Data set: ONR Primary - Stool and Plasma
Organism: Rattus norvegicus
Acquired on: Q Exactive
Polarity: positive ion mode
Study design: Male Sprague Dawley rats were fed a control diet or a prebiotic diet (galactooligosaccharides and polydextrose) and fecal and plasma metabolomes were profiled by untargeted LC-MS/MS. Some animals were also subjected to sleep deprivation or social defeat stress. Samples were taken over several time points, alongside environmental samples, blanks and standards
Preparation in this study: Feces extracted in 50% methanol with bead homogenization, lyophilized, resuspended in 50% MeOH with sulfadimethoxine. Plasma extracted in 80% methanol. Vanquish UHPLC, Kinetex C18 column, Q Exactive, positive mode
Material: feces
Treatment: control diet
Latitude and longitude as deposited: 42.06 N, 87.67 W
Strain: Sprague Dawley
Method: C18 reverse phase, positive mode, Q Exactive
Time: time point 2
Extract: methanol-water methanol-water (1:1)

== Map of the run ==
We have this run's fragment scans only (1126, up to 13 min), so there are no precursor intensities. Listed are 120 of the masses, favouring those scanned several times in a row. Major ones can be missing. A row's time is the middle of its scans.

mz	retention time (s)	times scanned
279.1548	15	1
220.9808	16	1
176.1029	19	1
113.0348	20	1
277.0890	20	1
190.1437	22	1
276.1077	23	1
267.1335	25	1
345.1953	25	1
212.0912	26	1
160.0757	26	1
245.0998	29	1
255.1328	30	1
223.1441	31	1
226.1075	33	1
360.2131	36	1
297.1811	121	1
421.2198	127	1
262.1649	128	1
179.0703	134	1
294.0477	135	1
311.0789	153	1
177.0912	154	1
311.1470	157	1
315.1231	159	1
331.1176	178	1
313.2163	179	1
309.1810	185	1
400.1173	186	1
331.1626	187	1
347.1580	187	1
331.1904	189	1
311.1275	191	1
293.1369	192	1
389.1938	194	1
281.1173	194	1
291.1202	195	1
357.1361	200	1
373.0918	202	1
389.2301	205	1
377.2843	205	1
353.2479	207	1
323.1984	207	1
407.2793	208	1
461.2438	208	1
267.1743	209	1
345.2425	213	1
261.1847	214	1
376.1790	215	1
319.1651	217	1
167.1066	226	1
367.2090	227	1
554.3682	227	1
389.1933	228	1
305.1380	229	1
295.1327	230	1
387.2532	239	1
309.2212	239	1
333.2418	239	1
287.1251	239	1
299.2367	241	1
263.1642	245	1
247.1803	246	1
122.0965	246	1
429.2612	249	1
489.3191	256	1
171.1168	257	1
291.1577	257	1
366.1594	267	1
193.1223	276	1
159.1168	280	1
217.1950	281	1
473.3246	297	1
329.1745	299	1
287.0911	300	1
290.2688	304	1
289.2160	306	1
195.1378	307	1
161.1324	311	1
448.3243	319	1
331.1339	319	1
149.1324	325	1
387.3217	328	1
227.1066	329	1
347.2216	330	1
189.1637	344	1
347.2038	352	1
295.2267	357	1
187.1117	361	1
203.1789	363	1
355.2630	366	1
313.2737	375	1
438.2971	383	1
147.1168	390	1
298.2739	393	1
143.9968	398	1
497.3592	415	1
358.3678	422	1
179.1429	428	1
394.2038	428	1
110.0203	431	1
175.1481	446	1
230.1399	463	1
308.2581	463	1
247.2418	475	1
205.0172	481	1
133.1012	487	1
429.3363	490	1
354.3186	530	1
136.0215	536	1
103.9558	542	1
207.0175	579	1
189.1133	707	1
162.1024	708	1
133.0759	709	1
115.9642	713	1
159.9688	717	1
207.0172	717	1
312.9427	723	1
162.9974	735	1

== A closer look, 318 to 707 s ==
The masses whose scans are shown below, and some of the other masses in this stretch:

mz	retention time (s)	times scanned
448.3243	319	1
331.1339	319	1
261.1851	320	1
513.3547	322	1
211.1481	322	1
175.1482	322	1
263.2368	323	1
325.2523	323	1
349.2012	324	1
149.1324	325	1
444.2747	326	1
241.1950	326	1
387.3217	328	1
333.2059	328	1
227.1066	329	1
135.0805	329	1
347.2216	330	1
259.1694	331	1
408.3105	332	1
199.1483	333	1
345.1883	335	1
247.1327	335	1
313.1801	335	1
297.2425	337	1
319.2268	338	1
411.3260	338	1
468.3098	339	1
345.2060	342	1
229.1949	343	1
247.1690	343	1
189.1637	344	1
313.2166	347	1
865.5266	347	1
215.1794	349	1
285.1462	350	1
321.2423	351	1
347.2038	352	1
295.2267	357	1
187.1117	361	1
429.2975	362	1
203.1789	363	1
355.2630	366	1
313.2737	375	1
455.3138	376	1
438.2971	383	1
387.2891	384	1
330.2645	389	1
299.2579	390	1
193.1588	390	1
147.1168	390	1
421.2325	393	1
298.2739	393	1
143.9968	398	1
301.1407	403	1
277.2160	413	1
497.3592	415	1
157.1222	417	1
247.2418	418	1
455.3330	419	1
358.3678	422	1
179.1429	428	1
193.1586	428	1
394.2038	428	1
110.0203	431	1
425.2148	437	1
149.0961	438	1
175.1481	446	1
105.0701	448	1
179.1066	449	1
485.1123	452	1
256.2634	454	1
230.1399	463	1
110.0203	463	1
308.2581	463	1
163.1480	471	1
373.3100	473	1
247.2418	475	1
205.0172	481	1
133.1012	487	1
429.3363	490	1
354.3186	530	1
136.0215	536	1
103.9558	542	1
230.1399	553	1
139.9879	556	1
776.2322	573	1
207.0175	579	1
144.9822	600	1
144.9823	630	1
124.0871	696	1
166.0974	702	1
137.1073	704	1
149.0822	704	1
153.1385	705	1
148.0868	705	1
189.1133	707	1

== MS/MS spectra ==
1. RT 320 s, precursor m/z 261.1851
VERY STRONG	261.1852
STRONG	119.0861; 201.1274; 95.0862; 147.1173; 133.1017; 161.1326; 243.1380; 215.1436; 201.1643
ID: The ion is C17H25O2+.
Peak formulas, by exact mass: 261.1852 C17H25O2+ precursor; 215.1436 C15H19O+ loss of C2H6O; 201.1643 C15H21+ loss of C2H4O2; 201.1274 C14H17O+ loss of C3H8O; 161.1326 C12H17+ loss of C5H8O2; 147.1173 C11H15+ loss of C6H10O2; 133.1017 C10H13+ loss of C7H12O2; 119.0861 C9H11+ loss of C8H14O2; 95.0862 C7H11+ loss of C10H14O2

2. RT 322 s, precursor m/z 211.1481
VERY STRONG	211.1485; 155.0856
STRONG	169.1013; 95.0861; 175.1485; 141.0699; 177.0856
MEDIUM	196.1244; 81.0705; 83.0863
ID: The ion is C16H19+.
Peak formulas, by exact mass: 211.1485 C16H19+ precursor; 196.1244 C15H16+•; 169.1013 C13H13+ loss of C3H6; 155.0856 C12H11+ loss of C4H8; 141.0699 C11H9+ loss of C5H10; 95.0861 C7H11+ loss of C9H8; 83.0863 C6H11+ loss of C10H8; 81.0705 C6H9+ loss of C10H10

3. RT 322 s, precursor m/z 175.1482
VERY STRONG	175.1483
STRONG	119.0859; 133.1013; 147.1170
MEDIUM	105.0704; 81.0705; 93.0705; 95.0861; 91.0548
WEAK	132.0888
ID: The ion is C13H19+.
Peak formulas, by exact mass: 175.1483 C13H19+ precursor; 147.1170 C11H15+ loss of C2H4; 133.1013 C10H13+ loss of C3H6; 119.0859 C9H11+ loss of C4H8; 105.0704 C8H9+ loss of C5H10; 95.0861 C7H11+ loss of C6H8; 93.0705 C7H9+ loss of C6H10; 91.0548 C7H7+ loss of C6H12; 81.0705 C6H9+ loss of C7H10

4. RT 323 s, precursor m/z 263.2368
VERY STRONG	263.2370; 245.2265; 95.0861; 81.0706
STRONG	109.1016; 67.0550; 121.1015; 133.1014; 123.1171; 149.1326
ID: The ion is C18H31O+. Likely class: Fatty Acyls.
Peak formulas, by exact mass: 263.2370 C18H31O+ precursor; 245.2265 C18H29+ loss of H2O; 149.1326 C11H17+ loss of C7H14O; 133.1014 C10H13+ loss of C8H18O; 123.1171 C9H15+ loss of C9H16O; 121.1015 C9H13+ loss of C9H18O; 109.1016 C8H13+ loss of C10H18O; 95.0861 C7H11+ loss of C11H20O; 81.0706 C6H9+ loss of C12H22O; 67.0550 C5H7+ loss of C13H24O

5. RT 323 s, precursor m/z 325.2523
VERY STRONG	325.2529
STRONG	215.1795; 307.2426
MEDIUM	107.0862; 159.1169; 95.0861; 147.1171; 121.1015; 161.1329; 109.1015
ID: The ion is C23H33O+.
Peak formulas, by exact mass: 325.2529 C23H33O+ precursor; 307.2426 C23H31+ loss of H2O; 215.1795 C16H23+ loss of C7H10O; 161.1329 C12H17+ loss of C11H16O; 159.1169 C12H15+ loss of C11H18O; 147.1171 C11H15+ loss of C12H18O; 121.1015 C9H13+; 109.1015 C8H13+; 107.0862 C8H11+; 95.0861 C7H11+

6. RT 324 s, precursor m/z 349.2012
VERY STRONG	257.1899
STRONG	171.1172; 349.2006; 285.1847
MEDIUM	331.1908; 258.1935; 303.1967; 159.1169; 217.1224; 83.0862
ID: Likely formula C20H28O5 ([M+H]+, ion C20H29O5+).
Peak formulas, by exact mass: 349.2006 C20H29O5+ precursor; 331.1908 C20H27O4+ loss of H2O; 303.1967 C19H27O3+ loss of CH2O2; 285.1847 C19H25O2+ loss of CH2O2 + H2O; 257.1899 C18H25O+ loss of C2H4O4; 217.1224 C14H17O2+ loss of C6H12O3; 171.1172 C13H15+ loss of C7H14O5; 159.1169 C12H15+ loss of C8H14O5; 83.0862 C6H11+
Candidates for C20H28O5 [M+H]+, with the chance of each: Gibberellin A14, C=C1CC23CC1CCC2C1(C)CCC(O)C(C)(C(=O)O)C1C3C(=O)O 0.25; something else 0.75

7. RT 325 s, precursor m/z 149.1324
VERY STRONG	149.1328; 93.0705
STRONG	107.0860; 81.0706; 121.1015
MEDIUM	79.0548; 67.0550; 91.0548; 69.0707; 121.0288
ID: The ion is C11H17+. May be an in-source fragment.
Peak formulas, by exact mass: 149.1328 C11H17+ precursor; 121.1015 C9H13+ loss of C2H4; 107.0860 C8H11+ loss of C3H6; 93.0705 C7H9+ loss of C4H8; 91.0548 C7H7+ loss of C4H10; 81.0706 C6H9+ loss of C5H8; 79.0548 C6H7+ loss of C5H10; 69.0707 C5H9+ loss of C6H8; 67.0550 C5H7+ loss of C6H10

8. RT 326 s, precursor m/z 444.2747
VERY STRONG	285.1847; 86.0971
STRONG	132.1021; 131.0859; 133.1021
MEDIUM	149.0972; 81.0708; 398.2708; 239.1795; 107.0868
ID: Likely formula C26H37NO5 ([M+H]+, ion C26H38NO5+). Likely class: Prenol lipids.
Peak formulas, by exact mass: 398.2708 C25H36NO3+ loss of CH2O2; 285.1847 C19H25O2+ loss of C7H13NO3; 239.1795 C18H23+; 149.0972 C10H13O+; 133.1021 C10H13+; 132.1021 C6H14NO2+; 131.0859 C10H11+; 86.0971 C5H12N+; 81.0708 C6H9+
Candidates for C26H37NO5 [M+H]+, with the chance of each: CCC(C)C(NC(=O)C(C)c1ccc2c(c1)CCC1C(C)(C(=O)O)CCCC21C)C(=O)O (in silico) 0.10; something else 0.90

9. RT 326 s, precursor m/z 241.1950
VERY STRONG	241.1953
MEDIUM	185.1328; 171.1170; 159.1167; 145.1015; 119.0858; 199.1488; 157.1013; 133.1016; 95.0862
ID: The ion is C18H25+.
Peak formulas, by exact mass: 241.1953 C18H25+ precursor; 199.1488 C15H19+ loss of C3H6; 185.1328 C14H17+ loss of C4H8; 171.1170 C13H15+ loss of C5H10; 159.1167 C12H15+ loss of C6H10; 157.1013 C12H13+ loss of C6H12; 145.1015 C11H13+ loss of C7H12; 133.1016 C10H13+ loss of C8H12; 119.0858 C9H11+ loss of C9H14; 95.0862 C7H11+ loss of C11H14

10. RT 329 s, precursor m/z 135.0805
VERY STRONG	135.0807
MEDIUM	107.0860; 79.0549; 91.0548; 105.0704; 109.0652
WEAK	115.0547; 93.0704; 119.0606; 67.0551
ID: The ion is C9H11O+.
Peak formulas, by exact mass: 135.0807 C9H11O+ precursor; 109.0652 C7H9O+ loss of C2H2; 107.0860 C8H11+ loss of CO; 105.0704 C8H9+ loss of CH2O; 93.0704 C7H9+ loss of C2H2O; 91.0548 C7H7+ loss of C2H4O; 79.0549 C6H7+ loss of C3H4O; 67.0551 C5H7+ loss of C4H4O

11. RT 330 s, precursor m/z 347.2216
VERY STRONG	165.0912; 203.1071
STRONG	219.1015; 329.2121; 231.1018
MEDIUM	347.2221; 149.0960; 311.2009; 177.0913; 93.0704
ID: Likely formula C21H30O4 ([M+H]+, ion C21H31O4+).
Peak formulas, by exact mass: 347.2221 C21H31O4+ precursor; 329.2121 C21H29O3+ loss of H2O; 311.2009 C21H27O2+ loss of 2 H2O; 231.1018 C14H15O3+ loss of C7H16O; 219.1015 C13H15O3+ loss of C8H16O; 203.1071 C13H15O2+ loss of C8H16O2; 177.0913 C11H13O2+ loss of C10H18O2; 165.0912 C10H13O2+ loss of C11H18O2; 149.0960 C10H13O+ loss of C11H18O3; 93.0704 C7H9+
Candidates for C21H30O4 [M+H]+, with the chance of each: Cc1c(C)c2c(c(C)c1O)C=CC(C)(CCCC(C)CCC(=O)O)O2 (in silico) 0.13; something else 0.87

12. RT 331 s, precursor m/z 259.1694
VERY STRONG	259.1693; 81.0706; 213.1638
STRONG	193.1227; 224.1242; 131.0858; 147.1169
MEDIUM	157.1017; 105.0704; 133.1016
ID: The ion is C17H23O2+.
Peak formulas, by exact mass: 259.1693 C17H23O2+ precursor; 213.1638 C16H21+ loss of CH2O2; 193.1227 C12H17O2+ loss of C5H6; 157.1017 C12H13+ loss of C5H10O2; 147.1169 C11H15+ loss of C6H8O2; 133.1016 C10H13+ loss of C7H10O2; 131.0858 C10H11+ loss of C7H12O2; 105.0704 C8H9+ loss of C9H14O2; 81.0706 C6H9+ loss of C11H14O2

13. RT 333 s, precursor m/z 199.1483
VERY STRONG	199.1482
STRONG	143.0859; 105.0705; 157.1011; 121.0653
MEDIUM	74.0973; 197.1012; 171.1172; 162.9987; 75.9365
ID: The ion is C15H19+.
Peak formulas, by exact mass: 199.1482 C15H19+ precursor; 171.1172 C13H15+ loss of C2H4; 157.1011 C12H13+ loss of C3H6; 143.0859 C11H11+ loss of C4H8; 105.0705 C8H9+ loss of C7H10

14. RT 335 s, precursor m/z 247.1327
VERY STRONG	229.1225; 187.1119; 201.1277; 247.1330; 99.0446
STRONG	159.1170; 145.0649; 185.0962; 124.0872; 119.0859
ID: The ion is C15H19O3+.
Peak formulas, by exact mass: 247.1330 C15H19O3+ precursor; 229.1225 C15H17O2+ loss of H2O; 201.1277 C14H17O+ loss of CH2O2; 187.1119 C13H15O+ loss of C2H4O2; 185.0962 C13H13O+ loss of C2H6O2; 159.1170 C12H15+ loss of C3H4O3; 145.0649 C10H9O+ loss of C5H10O2; 119.0859 C9H11+ loss of C6H8O3; 99.0446 C5H7O2+ loss of C10H12O

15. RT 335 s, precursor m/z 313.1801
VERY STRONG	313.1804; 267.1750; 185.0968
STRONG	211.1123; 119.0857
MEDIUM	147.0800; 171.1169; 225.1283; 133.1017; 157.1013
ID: The ion is C20H25O3+.
Peak formulas, by exact mass: 313.1804 C20H25O3+ precursor; 267.1750 C19H23O+ loss of CH2O2; 225.1283 C16H17O+ loss of C4H8O2; 211.1123 C15H15O+ loss of C5H10O2; 185.0968 C13H13O+ loss of C7H12O2; 171.1169 C13H15+ loss of C7H10O3; 157.1013 C12H13+ loss of C8H12O3; 147.0800 C10H11O+ loss of C10H14O2; 133.1017 C10H13+ loss of C10H12O3; 119.0857 C9H11+ loss of C11H14O3

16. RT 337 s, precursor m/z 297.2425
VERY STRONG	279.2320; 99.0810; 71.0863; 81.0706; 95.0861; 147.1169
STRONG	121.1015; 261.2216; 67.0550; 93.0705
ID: The ion is C18H33O3+.
Peak formulas, by exact mass: 279.2320 C18H31O2+ loss of H2O; 261.2216 C18H29O+ loss of 2 H2O; 147.1169 C11H15+; 121.1015 C9H13+ loss of C9H20O3; 99.0810 C6H11O+ loss of C12H22O2; 95.0861 C7H11+; 93.0705 C7H9+; 81.0706 C6H9+; 71.0863 C5H11+; 67.0550 C5H7+

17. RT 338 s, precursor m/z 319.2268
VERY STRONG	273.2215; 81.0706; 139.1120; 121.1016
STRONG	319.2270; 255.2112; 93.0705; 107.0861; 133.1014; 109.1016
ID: The ion is C20H31O3+. Likely class: Prenol lipids.
Peak formulas, by exact mass: 319.2270 C20H31O3+ precursor; 273.2215 C19H29O+ loss of CH2O2; 255.2112 C19H27+ loss of CH2O2 + H2O; 139.1120 C9H15O+ loss of C11H16O2; 133.1014 C10H13+ loss of C10H18O3; 121.1016 C9H13+ loss of C11H18O3; 109.1016 C8H13+; 107.0861 C8H11+; 93.0705 C7H9+; 81.0706 C6H9+

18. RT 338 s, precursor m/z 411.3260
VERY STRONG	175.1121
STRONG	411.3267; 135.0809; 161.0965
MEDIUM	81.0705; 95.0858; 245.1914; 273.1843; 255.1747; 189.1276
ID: The ion is C28H43O2+. Likely class: Prenol lipids.
Peak formulas, by exact mass: 411.3267 C28H43O2+ precursor; 255.1747 C18H23O+ loss of C10H20O; 245.1914 C17H25O+ loss of C11H18O; 189.1276 C13H17O+; 175.1121 C12H15O+; 161.0965 C11H13O+; 135.0809 C9H11O+; 95.0858 C7H11+; 81.0705 C6H9+

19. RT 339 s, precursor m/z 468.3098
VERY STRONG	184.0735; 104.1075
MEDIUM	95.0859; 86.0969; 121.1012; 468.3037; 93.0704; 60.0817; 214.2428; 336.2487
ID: lysophosphatidylcholine; LPC 14:0; C22H46NO7P; [M+H]+. Branching and the place of the chain on the backbone are not determined.
Peak formulas, by exact mass: 184.0735 C5H15NO4P+; 121.1012 C9H13+; 104.1075 C5H14NO+; 95.0859 C7H11+; 93.0704 C7H9+; 86.0969 C5H12N+; 60.0817 C3H10N+

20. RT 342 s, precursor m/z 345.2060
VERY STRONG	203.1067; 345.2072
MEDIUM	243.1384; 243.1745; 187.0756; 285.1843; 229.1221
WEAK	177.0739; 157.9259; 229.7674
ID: Likely formula C21H28O4 ([M+H]+, ion C21H29O4+).
Peak formulas, by exact mass: 345.2072 C21H29O4+ precursor; 243.1745 C17H23O+ loss of C4H6O3; 243.1384 C16H19O2+ loss of C5H10O2; 229.1221 C15H17O2+ loss of C6H12O2; 203.1067 C13H15O2+ loss of C8H14O2; 187.0756 C12H11O2+ loss of C9H18O2
Candidates for C21H28O4 [M+H]+, with the chance of each: COC(=O)C1(C)CCCC2(C)c3cc(O)c(C(C)C)cc3C(=O)CC12 0.13; COC(=O)C1(C)CCCC2(C)c3cc(OC)c(C(C)=O)cc3CCC12 0.10; COC(=O)C1(C)CCCC2(C)c3ccc(C(C)C)cc3OC(=O)CC12 0.05; something else 0.72

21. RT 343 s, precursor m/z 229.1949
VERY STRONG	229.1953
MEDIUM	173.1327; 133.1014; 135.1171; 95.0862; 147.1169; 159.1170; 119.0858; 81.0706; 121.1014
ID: The ion is C17H25+.
Peak formulas, by exact mass: 229.1953 C17H25+ precursor; 173.1327 C13H17+ loss of C4H8; 159.1170 C12H15+ loss of C5H10; 147.1169 C11H15+ loss of C6H10; 135.1171 C10H15+ loss of C7H10; 133.1014 C10H13+ loss of C7H12; 121.1014 C9H13+ loss of C8H12; 119.0858 C9H11+ loss of C8H14; 95.0862 C7H11+ loss of C10H14; 81.0706 C6H9+ loss of C11H16

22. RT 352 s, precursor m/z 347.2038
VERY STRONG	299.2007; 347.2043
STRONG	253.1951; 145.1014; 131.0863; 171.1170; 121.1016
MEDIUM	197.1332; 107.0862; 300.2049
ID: The ion is best explained as C21H31O2S+.
Peak formulas, by exact mass: 347.2043 C21H31O2S+ precursor; 299.2007 C20H27O2+ loss of CH4S; 253.1951 C19H25+ loss of C2H6O2S; 197.1332 C15H17+ loss of C6H14O2S; 171.1170 C13H15+ loss of C8H16O2S; 145.1014 C11H13+; 131.0863 C10H11+; 121.1016 C9H13+; 107.0862 C8H11+

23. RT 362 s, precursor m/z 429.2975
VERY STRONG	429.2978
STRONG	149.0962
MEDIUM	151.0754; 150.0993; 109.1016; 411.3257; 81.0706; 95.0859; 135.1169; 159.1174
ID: Likely formula C25H42O4 ([M+Na]+, ion C25H42NaO4+).
Peak formulas, by exact mass: 429.2978 C25H42NaO4+ precursor; 159.1174 C12H15+; 151.0754 C9H11O2+; 149.0962 C10H13O+; 135.1169 C10H15+; 109.1016 C8H13+; 95.0859 C7H11+; 81.0706 C6H9+

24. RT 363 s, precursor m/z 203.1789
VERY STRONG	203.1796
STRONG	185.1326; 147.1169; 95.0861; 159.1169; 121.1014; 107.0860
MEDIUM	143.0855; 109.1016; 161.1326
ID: The ion is C15H23+.
Peak formulas, by exact mass: 203.1796 C15H23+ precursor; 161.1326 C12H17+ loss of C3H6; 159.1169 C12H15+ loss of C3H8; 147.1169 C11H15+ loss of C4H8; 121.1014 C9H13+ loss of C6H10; 109.1016 C8H13+ loss of C7H10; 107.0860 C8H11+ loss of C7H12; 95.0861 C7H11+ loss of C8H12

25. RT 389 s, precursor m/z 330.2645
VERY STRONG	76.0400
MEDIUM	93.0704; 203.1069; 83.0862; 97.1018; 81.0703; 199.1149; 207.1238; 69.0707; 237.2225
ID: Likely formula C18H35NO4 ([M+H]+, ion C18H36NO4+). Likely class: Carboxylic acids and derivatives.
Peak formulas, by exact mass: 237.2225 C16H29O+ loss of C2H7NO3; 97.1018 C7H13+; 93.0704 C7H9+; 83.0862 C6H11+; 81.0703 C6H9+; 76.0400 C2H6NO2+; 69.0707 C5H9+
Candidates for C18H35NO4 [M+H]+, with the chance of each: 3-hydroxyhexadecanoyl glycine, CCCCCCCCCCCCCC(O)CC(=O)NCC(=O)O 0.13; CCCCCCC(O)CCCCCCCCC(=O)NCC(=O)O (in silico) 0.13; O=C(O)CNC(=O)CCCCCCCCCCCCCCCO (in silico) 0.07; something else 0.67

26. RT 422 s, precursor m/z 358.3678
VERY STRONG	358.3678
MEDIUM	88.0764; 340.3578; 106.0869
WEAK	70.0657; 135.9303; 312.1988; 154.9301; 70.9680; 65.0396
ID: The ion is C22H48NO2+.
Peak formulas, by exact mass: 358.3678 C22H48NO2+ precursor; 340.3578 C22H46NO+ loss of H2O; 106.0869 C4H12NO2+; 88.0764 C4H10NO+; 70.0657 C4H8N+; 65.0396 C5H5+

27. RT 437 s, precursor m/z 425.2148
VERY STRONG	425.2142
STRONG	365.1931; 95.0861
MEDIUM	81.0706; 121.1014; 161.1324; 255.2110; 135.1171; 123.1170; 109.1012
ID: Likely formula C20H34O8 ([M+Na]+, ion C20H34NaO8+).
Peak formulas, by exact mass: 425.2142 C20H34NaO8+ precursor; 365.1931 C18H30NaO6+ loss of C2H4O2; 255.2110 C19H27+; 161.1324 C12H17+; 135.1171 C10H15+; 123.1170 C9H15+; 121.1014 C9H13+; 109.1012 C8H13+; 95.0861 C7H11+; 81.0706 C6H9+

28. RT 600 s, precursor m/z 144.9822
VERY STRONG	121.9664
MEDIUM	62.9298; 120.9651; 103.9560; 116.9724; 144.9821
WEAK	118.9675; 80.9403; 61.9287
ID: Likely inorganic or metal-containing ion.

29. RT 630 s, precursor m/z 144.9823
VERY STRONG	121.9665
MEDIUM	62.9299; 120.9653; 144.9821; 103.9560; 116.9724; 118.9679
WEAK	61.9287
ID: Likely inorganic or metal-containing ion.

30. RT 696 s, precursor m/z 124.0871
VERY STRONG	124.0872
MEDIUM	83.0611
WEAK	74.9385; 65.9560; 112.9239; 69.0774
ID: The ion is C6H10N3+. This scan alone may not settle the call.

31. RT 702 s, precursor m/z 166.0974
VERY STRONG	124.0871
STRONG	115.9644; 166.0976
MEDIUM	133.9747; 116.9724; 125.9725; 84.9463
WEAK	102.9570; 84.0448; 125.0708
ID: Likely formula C8H11N3O ([M+H]+, ion C8H12N3O+). This scan alone may not settle the call.
Peak formulas, by exact mass: 166.0976 C8H12N3O+ precursor; 125.0708 C6H9N2O+ loss of C2H3N; 124.0871 C6H10N3+ loss of C2H2O; 84.0448 C4H6NO+ loss of C4H6N2

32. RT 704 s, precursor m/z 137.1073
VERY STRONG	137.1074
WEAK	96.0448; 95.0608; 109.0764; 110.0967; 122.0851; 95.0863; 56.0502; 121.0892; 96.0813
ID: Tentative composition C8H13N2+.
Peak formulas, by exact mass: 137.1074 C8H13N2+ precursor; 122.0851 C7H10N2+•; 121.0892 C8H11N+•; 110.0967 C7H12N+ loss of HCN; 109.0764 C6H9N2+ loss of C2H4; 96.0813 C6H10N+ loss of C2H3N; 95.0863 C7H11+ loss of CH2N2; 95.0608 C5H7N2+ loss of C3H6; 56.0502 C3H6N+ loss of C5H7N

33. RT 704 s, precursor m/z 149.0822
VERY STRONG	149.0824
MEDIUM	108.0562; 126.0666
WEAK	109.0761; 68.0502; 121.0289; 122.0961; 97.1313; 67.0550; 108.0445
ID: The ion is C7H9N4+. This scan alone may not settle the call.

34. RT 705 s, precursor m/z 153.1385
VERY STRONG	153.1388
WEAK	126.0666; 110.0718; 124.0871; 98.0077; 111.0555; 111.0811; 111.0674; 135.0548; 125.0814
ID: The ion is C9H17N2+. This scan alone may not settle the call.

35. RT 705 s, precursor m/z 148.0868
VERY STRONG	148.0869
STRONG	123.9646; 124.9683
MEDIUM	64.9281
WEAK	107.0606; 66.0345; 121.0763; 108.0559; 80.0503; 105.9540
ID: Likely formula C8H9N3 ([M+H]+, ion C8H10N3+).

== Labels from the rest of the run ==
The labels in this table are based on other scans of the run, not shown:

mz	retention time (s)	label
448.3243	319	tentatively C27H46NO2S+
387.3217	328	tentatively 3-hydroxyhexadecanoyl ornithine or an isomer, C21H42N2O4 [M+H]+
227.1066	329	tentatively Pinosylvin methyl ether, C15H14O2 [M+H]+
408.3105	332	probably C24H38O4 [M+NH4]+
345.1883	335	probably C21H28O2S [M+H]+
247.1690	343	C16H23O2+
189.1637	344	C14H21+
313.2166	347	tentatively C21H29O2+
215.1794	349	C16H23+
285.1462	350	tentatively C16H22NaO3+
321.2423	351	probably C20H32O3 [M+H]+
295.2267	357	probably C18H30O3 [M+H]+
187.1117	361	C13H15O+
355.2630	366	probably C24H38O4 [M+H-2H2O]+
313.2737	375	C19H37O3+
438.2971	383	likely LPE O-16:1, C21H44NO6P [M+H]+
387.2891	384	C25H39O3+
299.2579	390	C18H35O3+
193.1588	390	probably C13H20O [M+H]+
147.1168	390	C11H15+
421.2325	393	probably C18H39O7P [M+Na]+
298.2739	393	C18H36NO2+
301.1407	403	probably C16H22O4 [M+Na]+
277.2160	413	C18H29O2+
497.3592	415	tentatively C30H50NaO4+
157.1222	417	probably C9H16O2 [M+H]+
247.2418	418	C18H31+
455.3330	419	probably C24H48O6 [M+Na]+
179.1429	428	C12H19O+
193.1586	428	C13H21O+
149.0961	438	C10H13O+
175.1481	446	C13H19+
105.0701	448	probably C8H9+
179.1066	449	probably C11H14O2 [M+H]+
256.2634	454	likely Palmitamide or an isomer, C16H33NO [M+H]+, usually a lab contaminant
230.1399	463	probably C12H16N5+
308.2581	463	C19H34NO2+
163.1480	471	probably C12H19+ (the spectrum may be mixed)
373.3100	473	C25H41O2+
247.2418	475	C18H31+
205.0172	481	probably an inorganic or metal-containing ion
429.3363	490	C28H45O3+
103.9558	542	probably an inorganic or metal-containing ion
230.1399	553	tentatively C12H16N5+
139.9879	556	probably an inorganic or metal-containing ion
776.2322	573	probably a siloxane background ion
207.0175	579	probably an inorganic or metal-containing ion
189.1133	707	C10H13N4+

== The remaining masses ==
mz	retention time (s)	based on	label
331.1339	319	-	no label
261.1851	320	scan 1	C17H25O2+
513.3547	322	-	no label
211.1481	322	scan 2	C16H19+
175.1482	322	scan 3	C13H19+
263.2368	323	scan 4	C18H31O+
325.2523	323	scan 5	C23H33O+
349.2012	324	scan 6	probably C20H28O5 [M+H]+
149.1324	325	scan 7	C11H17+
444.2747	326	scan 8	probably C26H37NO5 [M+H]+
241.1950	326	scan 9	C18H25+
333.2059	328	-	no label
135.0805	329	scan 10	C9H11O+
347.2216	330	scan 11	probably C21H30O4 [M+H]+
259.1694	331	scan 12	C17H23O2+
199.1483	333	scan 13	C15H19+
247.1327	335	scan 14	C15H19O3+
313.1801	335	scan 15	C20H25O3+
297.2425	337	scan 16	C18H33O3+
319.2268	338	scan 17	C20H31O3+
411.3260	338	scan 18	C28H43O2+
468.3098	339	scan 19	LPC 14:0, C22H46NO7P [M+H]+
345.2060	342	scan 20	probably C21H28O4 [M+H]+
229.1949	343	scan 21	C17H25+
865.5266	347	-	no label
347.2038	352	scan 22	C21H31O2S+
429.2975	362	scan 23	probably C25H42O4 [M+Na]+
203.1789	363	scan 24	C15H23+
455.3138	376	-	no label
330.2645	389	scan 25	probably C18H35NO4 [M+H]+
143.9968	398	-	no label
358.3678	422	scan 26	C22H48NO2+
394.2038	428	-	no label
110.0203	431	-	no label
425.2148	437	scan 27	probably C20H34O8 [M+Na]+
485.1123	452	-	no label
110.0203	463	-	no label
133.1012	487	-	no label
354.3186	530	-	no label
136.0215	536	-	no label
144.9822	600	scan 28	probably an inorganic or metal-containing ion
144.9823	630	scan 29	probably an inorganic or metal-containing ion
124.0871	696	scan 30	probably C6H10N3+
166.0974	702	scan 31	probably C8H11N3O [M+H]+
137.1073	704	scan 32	tentatively C8H13N2+
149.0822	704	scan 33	probably C7H9N4+
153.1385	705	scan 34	probably C9H17N2+
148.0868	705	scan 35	probably C8H9N3 [M+H]+